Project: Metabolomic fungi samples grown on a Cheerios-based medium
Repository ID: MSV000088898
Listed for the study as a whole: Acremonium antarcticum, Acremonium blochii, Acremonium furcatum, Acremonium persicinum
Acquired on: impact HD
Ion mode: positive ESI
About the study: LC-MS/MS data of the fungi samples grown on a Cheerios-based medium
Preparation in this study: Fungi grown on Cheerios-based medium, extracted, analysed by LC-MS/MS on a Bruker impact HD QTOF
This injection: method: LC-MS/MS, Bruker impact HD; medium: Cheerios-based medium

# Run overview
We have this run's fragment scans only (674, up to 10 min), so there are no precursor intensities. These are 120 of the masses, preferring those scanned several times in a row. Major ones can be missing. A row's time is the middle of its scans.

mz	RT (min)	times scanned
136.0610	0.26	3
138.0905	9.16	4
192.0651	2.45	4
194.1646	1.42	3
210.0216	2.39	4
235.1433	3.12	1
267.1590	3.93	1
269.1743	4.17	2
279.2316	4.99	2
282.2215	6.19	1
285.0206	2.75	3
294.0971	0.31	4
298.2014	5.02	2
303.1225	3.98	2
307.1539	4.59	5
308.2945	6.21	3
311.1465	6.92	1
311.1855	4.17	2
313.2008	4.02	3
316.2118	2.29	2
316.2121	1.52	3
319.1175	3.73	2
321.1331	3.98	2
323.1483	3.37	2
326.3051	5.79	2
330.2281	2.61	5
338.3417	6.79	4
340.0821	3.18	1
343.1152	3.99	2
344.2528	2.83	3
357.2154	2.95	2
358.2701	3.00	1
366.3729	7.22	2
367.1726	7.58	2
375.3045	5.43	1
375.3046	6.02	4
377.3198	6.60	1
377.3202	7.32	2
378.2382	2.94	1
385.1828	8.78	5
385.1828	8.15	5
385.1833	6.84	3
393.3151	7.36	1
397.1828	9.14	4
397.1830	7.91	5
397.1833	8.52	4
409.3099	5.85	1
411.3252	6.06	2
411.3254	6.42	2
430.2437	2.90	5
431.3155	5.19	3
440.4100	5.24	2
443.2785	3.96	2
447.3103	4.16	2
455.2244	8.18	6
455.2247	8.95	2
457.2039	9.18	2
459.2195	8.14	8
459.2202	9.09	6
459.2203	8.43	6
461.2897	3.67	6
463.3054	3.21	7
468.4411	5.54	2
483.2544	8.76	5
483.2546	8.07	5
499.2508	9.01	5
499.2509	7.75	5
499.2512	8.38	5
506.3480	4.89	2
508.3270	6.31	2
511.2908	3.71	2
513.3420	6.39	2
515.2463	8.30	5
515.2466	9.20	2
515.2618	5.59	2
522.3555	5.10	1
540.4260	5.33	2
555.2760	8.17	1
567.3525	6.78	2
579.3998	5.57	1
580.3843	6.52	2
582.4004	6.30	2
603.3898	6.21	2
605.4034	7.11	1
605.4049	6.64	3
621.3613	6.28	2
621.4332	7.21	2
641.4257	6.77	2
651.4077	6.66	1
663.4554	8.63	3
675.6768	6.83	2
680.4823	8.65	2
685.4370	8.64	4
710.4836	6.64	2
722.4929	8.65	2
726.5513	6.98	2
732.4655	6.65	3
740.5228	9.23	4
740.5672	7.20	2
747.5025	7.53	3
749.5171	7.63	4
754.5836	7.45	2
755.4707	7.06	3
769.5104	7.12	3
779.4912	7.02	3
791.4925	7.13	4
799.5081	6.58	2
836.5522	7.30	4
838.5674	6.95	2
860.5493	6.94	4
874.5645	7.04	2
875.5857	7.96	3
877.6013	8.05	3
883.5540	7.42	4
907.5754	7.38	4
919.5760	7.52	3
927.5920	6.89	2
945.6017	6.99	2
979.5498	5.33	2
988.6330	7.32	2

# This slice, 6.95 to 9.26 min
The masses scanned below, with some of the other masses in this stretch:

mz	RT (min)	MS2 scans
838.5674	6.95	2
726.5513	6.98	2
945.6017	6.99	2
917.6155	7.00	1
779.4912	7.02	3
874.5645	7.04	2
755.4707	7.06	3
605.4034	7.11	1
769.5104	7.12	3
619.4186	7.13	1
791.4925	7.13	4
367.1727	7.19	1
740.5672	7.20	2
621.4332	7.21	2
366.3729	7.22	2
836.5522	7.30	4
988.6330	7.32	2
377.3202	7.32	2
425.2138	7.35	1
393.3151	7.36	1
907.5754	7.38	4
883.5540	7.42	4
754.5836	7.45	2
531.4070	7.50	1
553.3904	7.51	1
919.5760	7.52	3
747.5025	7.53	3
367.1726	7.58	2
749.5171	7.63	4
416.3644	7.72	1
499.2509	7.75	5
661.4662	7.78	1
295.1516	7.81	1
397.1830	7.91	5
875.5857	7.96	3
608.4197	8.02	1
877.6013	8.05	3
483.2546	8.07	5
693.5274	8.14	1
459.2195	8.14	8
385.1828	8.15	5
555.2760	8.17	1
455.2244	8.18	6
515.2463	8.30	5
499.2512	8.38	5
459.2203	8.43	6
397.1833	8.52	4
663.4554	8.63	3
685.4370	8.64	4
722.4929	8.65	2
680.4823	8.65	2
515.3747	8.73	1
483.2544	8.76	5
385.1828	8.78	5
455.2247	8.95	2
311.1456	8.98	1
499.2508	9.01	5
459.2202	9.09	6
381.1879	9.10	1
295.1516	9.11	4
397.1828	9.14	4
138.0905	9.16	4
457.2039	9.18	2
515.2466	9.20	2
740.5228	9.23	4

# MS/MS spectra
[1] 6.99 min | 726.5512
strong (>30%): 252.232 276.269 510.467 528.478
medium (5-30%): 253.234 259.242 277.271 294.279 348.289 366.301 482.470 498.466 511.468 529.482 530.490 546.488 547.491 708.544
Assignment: Lipid HexCer 35:3;O3 (C41H75NO9, [M+H]+); chains and positions are not fixed.
Peaks: m/z 252.232 C16H30NO+ | m/z 259.242 C19H31+ | m/z 276.269 C19H34N+ | m/z 294.279 C19H36NO+ | m/z 348.289 C22H38NO2+ | m/z 482.470 C34H60N+ | m/z 498.466 C34H60NO+ | m/z 530.490 C35H64NO2+ | m/z 546.488 C35H64NO3+

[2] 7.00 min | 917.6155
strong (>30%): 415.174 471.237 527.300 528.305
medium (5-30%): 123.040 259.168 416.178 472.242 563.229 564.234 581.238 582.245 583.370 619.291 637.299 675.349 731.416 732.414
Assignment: Tentatively CC(C)(C)c1cc(CCC(=O)OCC(CO)(COC(=O)CCc2cc(C(C)(C)C)c(O)c(C(C)(C)C)c2)COC(=O)CCc2cc(C(C)(C)C)c(O)c(C(C)(C)C)c2)cc(C(C)(C)C)c1O (C56H84O10, [M+H]+). This scan alone may not settle the call.
Peaks: m/z 259.168 C17H23O2+ | m/z 415.174 C23H27O7+ | m/z 471.237 C27H35O7+ | m/z 527.300 C31H43O7+ | m/z 581.238 C32H37O10+ | m/z 582.245 C32H38O10+• | m/z 637.299 C36H45O10+ | m/z 675.349 C40H51O9+
Candidates for C56H84O10 [M+H]+, with the chance of each: CC(C)(C)c1cc(CCC(=O)OCC(CO)(COC(=O)CCc2cc(C(C)(C)C)c(O)c(C(C)(C)C)c2)COC(=O)CCc2cc(C(C)(C)C)c(O)c(C(C)(C)C)c2)cc(C(C)(C)C)c1O (0.68) | other (0.32)

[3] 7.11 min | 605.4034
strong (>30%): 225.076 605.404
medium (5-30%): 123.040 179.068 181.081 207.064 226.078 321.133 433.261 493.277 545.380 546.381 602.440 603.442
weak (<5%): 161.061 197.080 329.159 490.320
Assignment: Losses from the precursor: C2H4O2 to 545.380.

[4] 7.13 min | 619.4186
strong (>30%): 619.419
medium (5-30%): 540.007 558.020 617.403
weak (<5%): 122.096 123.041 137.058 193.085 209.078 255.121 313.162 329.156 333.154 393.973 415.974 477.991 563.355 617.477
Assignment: Losses from the precursor: C4H8 to 563.355. By mass alone: 122.096 C8H12N+.

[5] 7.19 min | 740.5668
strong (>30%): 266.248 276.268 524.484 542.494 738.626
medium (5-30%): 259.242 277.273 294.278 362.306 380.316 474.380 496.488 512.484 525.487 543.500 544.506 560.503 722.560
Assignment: Likely formula C42H77NO9 ([M+H]+, ion C42H78NO9+).
Peaks: m/z 259.242 C19H31+ | m/z 266.248 C17H32NO+ | m/z 276.268 C19H34N+ | m/z 294.278 C19H36NO+ | m/z 380.316 C23H42NO3+ | m/z 496.488 C35H62N+ | m/z 544.506 C36H66NO2+ | m/z 560.503 C36H66NO3+

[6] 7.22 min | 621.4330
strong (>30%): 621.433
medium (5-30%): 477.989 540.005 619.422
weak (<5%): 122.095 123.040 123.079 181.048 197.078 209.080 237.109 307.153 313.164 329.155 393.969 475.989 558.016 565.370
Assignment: Losses from the precursor: C4H8 to 565.370. By mass alone: 122.095 C8H12N+.

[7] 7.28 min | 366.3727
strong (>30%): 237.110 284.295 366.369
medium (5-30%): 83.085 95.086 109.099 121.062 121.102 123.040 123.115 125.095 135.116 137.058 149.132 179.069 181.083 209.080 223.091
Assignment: Best ion formula, uncertain: C24H48NO+.

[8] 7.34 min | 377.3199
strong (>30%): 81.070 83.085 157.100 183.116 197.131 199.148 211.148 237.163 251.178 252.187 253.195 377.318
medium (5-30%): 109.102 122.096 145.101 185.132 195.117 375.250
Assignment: Best ion formula, uncertain: C28H41+.
Peaks: m/z 81.070 C6H9+ | m/z 83.085 C6H11+ | m/z 109.102 C8H13+ | m/z 145.101 C11H13+ | m/z 157.100 C12H13+ | m/z 183.116 C14H15+ | m/z 185.132 C14H17+ | m/z 195.117 C15H15+ | m/z 197.131 C15H17+ | m/z 199.148 C15H19+ | m/z 211.148 C16H19+ | m/z 237.163 C18H21+ | m/z 251.178 C19H23+ | m/z 252.187 C19H24+• | m/z 253.195 C19H25+ | m/z 377.318 precursor
Candidates, with the chance of each: CC(C)C(C)C=CC(C)C1CC=C2C3=C(CCC21C)C1(C)CCC(O)CC1=CC3 as [M+H-H2O]+ (0.08) | CC(C)C(C)C=CC(C)C1CCC2C3=CC=C4C=CCCC4(C)C3=CCC21C as [M+H]+ (0.07) | other (0.85)

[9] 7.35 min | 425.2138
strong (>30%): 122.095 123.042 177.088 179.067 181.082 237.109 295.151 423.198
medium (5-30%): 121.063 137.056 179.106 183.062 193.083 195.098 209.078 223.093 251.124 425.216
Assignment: Likely formula C20H34O8 ([M+Na]+, ion C20H34NaO8+).
Peaks: m/z 121.063 C6H10NaO+ | m/z 137.056 C6H10NaO2+ | m/z 177.088 C9H14NaO2+ | m/z 179.067 C8H12NaO3+ | m/z 179.106 C11H15O2+ | m/z 181.082 C8H14NaO3+ | m/z 183.062 C7H12NaO4+ | m/z 193.083 C9H14NaO3+ | m/z 195.098 C9H16NaO3+ | m/z 223.093 C10H16NaO4+ | m/z 237.109 C11H18NaO4+ | m/z 251.124 C12H20NaO4+ | m/z 295.151 C14H24NaO5+ | m/z 425.216 precursor

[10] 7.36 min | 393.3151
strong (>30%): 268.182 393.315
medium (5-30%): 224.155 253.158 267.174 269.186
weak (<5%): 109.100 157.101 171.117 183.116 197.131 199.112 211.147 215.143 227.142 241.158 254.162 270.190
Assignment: Likely formula C28H40O ([M+H]+, ion C28H41O+). This scan alone may not settle the call.
Peaks: m/z 109.100 C8H13+ | m/z 183.116 C14H15+ | m/z 197.131 C15H17+ | m/z 215.143 C15H19O+ | m/z 241.158 C17H21O+ | m/z 253.158 C18H21O+ | m/z 267.174 C19H23O+ | m/z 268.182 C19H24O+• | m/z 393.315 precursor

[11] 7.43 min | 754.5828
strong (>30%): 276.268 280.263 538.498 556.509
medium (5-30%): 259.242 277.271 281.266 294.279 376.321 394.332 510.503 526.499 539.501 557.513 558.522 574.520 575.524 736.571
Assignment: Likely formula C43H79NO9 ([M+H]+, ion C43H80NO9+).
Peaks: m/z 259.242 C19H31+ | m/z 276.268 C19H34N+ | m/z 280.263 C18H34NO+ | m/z 294.279 C19H36NO+ | m/z 376.321 C24H42NO2+ | m/z 394.332 C24H44NO3+ | m/z 510.503 C36H64N+ | m/z 556.509 C37H66NO2+ | m/z 558.522 C37H68NO2+ | m/z 736.571 C43H78NO8+ (loss of H2O)

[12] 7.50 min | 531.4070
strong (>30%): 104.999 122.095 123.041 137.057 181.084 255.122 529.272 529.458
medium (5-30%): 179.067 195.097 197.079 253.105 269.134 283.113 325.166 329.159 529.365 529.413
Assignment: Composition C30H59O5S+; not identified further. This scan alone may not settle the call.

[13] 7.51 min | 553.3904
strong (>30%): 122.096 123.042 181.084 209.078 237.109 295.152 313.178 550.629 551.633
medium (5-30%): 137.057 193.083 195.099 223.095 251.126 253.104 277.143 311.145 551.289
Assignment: Best ion formula, uncertain: C30H58NaO5S+. This ion alone may not settle the call.

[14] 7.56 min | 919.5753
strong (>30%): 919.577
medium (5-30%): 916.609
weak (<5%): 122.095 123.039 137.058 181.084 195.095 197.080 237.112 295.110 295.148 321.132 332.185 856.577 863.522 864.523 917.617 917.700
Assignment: By mass alone: 122.095 C8H12N+.

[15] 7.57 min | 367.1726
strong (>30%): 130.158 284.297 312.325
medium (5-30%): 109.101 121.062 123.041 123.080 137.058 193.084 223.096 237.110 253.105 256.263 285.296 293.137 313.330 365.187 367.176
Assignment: Best ion formula, uncertain: C17H28NaO7+. This scan alone may not settle the call. Some main peaks are unassigned, so the spectrum may be mixed.

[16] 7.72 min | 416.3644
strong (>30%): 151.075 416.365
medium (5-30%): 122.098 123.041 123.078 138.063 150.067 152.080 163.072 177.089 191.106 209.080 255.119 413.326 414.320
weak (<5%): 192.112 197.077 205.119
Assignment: Ranked ion formulas (unconfirmed): C24H51NO2P+, score 0.08.

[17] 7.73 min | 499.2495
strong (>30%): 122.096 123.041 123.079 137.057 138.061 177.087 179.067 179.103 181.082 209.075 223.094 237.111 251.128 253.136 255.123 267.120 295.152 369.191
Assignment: By mass alone: 122.096 C8H12N+.

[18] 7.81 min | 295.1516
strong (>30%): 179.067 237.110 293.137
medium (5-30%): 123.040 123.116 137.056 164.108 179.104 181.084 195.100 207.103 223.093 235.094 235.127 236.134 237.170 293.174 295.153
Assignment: Likely formula C14H24O5 ([M+Na]+, ion C14H24NaO5+). This scan alone may not settle the call.
Peaks: m/z 123.116 C9H15+ | m/z 137.056 C6H10NaO2+ | m/z 179.067 C8H12NaO3+ | m/z 179.104 C9H16NaO2+ | m/z 181.084 C8H14NaO3+ | m/z 223.093 C10H16NaO4+ (loss of C4H8O) | m/z 235.094 C11H16NaO4+ (loss of C3H8O) | m/z 237.110 C11H18NaO4+ (loss of C3H6O) | m/z 295.153 precursor

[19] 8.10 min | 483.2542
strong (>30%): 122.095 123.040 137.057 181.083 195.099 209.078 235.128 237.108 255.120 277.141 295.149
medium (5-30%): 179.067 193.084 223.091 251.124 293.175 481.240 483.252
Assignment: Best ion formula, uncertain: C23H40NaO9+. This scan alone may not settle the call.
Peaks: m/z 137.057 C6H10NaO2+ | m/z 179.067 C8H12NaO3+ | m/z 181.083 C8H14NaO3+ | m/z 193.084 C9H14NaO3+ | m/z 195.099 C9H16NaO3+ | m/z 235.128 C12H20NaO3+ | m/z 237.108 C11H18NaO4+ | m/z 251.124 C12H20NaO4+ | m/z 255.120 C11H20NaO5+ | m/z 293.175 C17H25O4+ | m/z 295.149 C14H24NaO5+ | m/z 483.252 precursor

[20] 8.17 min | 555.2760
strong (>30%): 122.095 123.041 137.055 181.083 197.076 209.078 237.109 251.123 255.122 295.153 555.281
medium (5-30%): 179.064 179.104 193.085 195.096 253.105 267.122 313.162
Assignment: Likely formula C26H44O11 ([M+Na]+, ion C26H44NaO11+). This scan alone may not settle the call.
Peaks: m/z 179.104 C9H16NaO2+ | m/z 181.083 C8H14NaO3+ | m/z 193.085 C11H13O3+ | m/z 237.109 C11H18NaO4+ | m/z 251.123 C12H20NaO4+ | m/z 253.105 C13H17O5+ | m/z 255.122 C13H19O5+ | m/z 267.122 C14H19O5+ | m/z 295.153 C16H23O5+ | m/z 555.281 precursor

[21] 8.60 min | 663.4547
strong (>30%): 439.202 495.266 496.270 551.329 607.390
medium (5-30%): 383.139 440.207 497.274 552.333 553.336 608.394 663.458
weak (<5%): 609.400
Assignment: Putatively Tris(2,4-di-tert-butylphenyl)phosphate (C42H63O4P, [M+H]+): CC(C)(C)c1ccc(OP(=O)(Oc2ccc(C(C)(C)C)cc2C(C)(C)C)Oc2ccc(C(C)(C)C)cc2C(C)(C)C)c(C(C)(C)C)c1.
Peaks: m/z 383.139 C22H24O4P+ | m/z 439.202 C26H32O4P+ | m/z 495.266 C30H40O4P+ | m/z 551.329 C34H48O4P+ | m/z 607.390 C38H56O4P+ (loss of C4H8) | m/z 663.458 precursor

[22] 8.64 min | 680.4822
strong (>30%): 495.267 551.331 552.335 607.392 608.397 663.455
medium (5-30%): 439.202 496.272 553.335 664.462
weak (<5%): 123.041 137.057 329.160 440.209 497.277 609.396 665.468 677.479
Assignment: Elutes with scan 21, and the two masses fit one molecule, C42H63O4P, as [M+H]+ there and [M+NH4]+ here. That would make the ion C42H67NO4P+.

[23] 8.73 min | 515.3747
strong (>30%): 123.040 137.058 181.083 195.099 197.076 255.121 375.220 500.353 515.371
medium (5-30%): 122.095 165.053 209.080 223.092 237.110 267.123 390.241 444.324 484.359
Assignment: By mass alone: 122.095 C8H12N+.

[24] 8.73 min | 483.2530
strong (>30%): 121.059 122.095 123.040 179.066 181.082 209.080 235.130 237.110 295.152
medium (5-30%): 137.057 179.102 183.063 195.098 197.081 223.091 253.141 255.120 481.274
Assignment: Best ion formula, uncertain: C23H40NaO9+. This scan alone may not settle the call.
Peaks: m/z 137.057 C6H10NaO2+ | m/z 181.082 C8H14NaO3+ | m/z 183.063 C7H12NaO4+ | m/z 195.098 C9H16NaO3+ | m/z 197.081 C10H13O4+ | m/z 235.130 C12H20NaO3+ | m/z 237.110 C11H18NaO4+ | m/z 253.141 C12H22NaO4+ | m/z 255.120 C11H20NaO5+

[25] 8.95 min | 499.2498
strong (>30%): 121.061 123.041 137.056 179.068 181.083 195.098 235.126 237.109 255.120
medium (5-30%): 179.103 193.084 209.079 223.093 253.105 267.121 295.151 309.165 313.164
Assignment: Not annotated.

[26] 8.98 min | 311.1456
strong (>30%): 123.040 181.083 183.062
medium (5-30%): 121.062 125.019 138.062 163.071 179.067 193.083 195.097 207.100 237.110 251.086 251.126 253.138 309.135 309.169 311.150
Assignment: Best ion formula, uncertain: C14H24NaO6+. This spectrum alone may not be enough to confirm it.
Peaks: m/z 121.062 C6H10NaO+ | m/z 179.067 C8H12NaO3+ | m/z 181.083 C8H14NaO3+ | m/z 183.062 C7H12NaO4+ | m/z 193.083 C9H14NaO3+ | m/z 195.097 C9H16NaO3+ | m/z 207.100 C12H15O3+ | m/z 237.110 C11H18NaO4+ (loss of C3H6O2) | m/z 251.126 C14H19O4+

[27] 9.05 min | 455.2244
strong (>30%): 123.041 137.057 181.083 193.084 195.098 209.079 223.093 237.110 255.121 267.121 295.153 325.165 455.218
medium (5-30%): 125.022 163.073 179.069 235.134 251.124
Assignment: Likely formula C21H36O9 ([M+Na]+, ion C21H36NaO9+).
Peaks: m/z 137.057 C6H10NaO2+ | m/z 163.073 C8H12NaO2+ | m/z 179.069 C10H11O3+ | m/z 181.083 C8H14NaO3+ | m/z 193.084 C11H13O3+ | m/z 195.098 C9H16NaO3+ | m/z 223.093 C10H16NaO4+ | m/z 237.110 C11H18NaO4+ | m/z 251.124 C12H20NaO4+ | m/z 255.121 C13H19O5+ | m/z 267.121 C14H19O5+ | m/z 295.153 C16H23O5+ | m/z 455.218 precursor

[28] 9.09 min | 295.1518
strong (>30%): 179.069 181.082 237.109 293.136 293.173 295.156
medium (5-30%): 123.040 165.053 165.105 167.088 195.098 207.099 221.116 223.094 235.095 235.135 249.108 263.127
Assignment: Best ion formula, uncertain: C14H24NaO5+. This scan alone may not settle the call.

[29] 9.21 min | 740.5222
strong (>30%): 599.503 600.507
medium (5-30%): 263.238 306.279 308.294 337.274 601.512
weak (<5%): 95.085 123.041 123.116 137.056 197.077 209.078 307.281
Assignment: [M+H]+ of PE 36:4, C41H74NO8P (rule-based lipid annotation).
Peaks: m/z 95.085 C7H11+ | m/z 306.279 C20H36NO+ | m/z 308.294 C20H38NO+ | m/z 599.503 C39H67O4+

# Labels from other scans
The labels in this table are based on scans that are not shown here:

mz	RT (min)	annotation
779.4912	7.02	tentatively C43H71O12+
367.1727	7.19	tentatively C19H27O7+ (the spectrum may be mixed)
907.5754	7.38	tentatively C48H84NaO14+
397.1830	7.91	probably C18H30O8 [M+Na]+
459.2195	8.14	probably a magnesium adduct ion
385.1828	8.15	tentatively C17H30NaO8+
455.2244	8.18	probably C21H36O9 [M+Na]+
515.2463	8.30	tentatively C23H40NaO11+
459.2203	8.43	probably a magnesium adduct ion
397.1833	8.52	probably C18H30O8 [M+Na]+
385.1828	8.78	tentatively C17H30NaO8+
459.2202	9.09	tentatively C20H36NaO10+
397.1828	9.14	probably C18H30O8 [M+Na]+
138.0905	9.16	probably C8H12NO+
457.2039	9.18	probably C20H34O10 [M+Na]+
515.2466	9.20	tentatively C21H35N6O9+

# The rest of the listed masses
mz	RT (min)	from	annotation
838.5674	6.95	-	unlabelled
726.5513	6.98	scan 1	HexCer 35:3;O3, C41H75NO9 [M+H]+
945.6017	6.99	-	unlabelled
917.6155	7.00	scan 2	tentatively CC(C)(C)c1cc(CCC(=O)OCC(CO)(COC(=O)CCc2cc(C(C)(C)C)c(O)c(C(C)(C)C)c2)COC(=O)CCc2cc(C(C)(C)C)c(O)c(C(C)(C)C)c2)cc(C(C)(C)C)c1O, C56H84O10 [M+H]+, usually a lab contaminant
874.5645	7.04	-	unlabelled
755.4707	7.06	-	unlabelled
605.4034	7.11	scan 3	unlabelled
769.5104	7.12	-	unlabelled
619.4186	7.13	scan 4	unlabelled
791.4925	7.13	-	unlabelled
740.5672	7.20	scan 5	probably C42H77NO9 [M+H]+
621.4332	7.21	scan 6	unlabelled
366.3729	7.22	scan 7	tentatively C24H48NO+
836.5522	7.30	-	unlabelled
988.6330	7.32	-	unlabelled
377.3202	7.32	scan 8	tentatively C28H41+
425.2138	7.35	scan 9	probably C20H34O8 [M+Na]+
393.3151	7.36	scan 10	probably C28H40O [M+H]+
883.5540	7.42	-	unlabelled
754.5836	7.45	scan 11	probably C43H79NO9 [M+H]+
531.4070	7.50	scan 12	probably C30H59O5S+
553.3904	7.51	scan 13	tentatively C30H58NaO5S+
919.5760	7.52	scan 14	unlabelled
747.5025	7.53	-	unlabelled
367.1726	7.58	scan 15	tentatively C17H28NaO7+ (the spectrum may be mixed)
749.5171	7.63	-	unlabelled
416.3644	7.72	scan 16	unlabelled
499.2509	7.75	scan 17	unlabelled
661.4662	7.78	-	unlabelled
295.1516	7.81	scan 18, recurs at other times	probably C14H24O5 [M+Na]+ (perhaps background, or a peak's tail)
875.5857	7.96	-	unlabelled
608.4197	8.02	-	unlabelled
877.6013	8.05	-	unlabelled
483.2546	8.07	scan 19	tentatively C23H40NaO9+
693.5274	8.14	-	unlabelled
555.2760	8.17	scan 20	probably C26H44O11 [M+Na]+
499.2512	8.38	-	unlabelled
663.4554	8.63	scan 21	putatively Tris(2,4-di-tert-butylphenyl)phosphate, C42H63O4P [M+H]+, usually a lab contaminant
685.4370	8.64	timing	probably [M+Na]+ of the molecule that gives 663.4554 (putatively Tris(2,4-di-tert-butylphenyl)phosphate), usually a lab contaminant
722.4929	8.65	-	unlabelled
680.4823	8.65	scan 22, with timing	probably [M+NH4]+ of the molecule that gives 663.4554 (putatively Tris(2,4-di-tert-butylphenyl)phosphate), usually a lab contaminant
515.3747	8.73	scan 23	unlabelled
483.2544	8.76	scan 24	tentatively C23H40NaO9+
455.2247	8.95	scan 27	probably C21H36O9 [M+Na]+
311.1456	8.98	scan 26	tentatively C14H24NaO6+
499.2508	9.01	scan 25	unlabelled
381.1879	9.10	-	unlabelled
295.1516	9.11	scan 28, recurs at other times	tentatively C14H24NaO5+ (perhaps background, or a peak's tail)
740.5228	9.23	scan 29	PE 36:4, C41H74NO8P [M+H]+

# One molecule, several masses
- At 8.63 min, 3 masses probably come from one molecule, putatively Tris(2,4-di-tert-butylphenyl)phosphate (C42H63O4P), usually a lab contaminant: 663.4554 [M+H]+, 685.4370 [M+Na]+ and 680.4823 [M+NH4]+.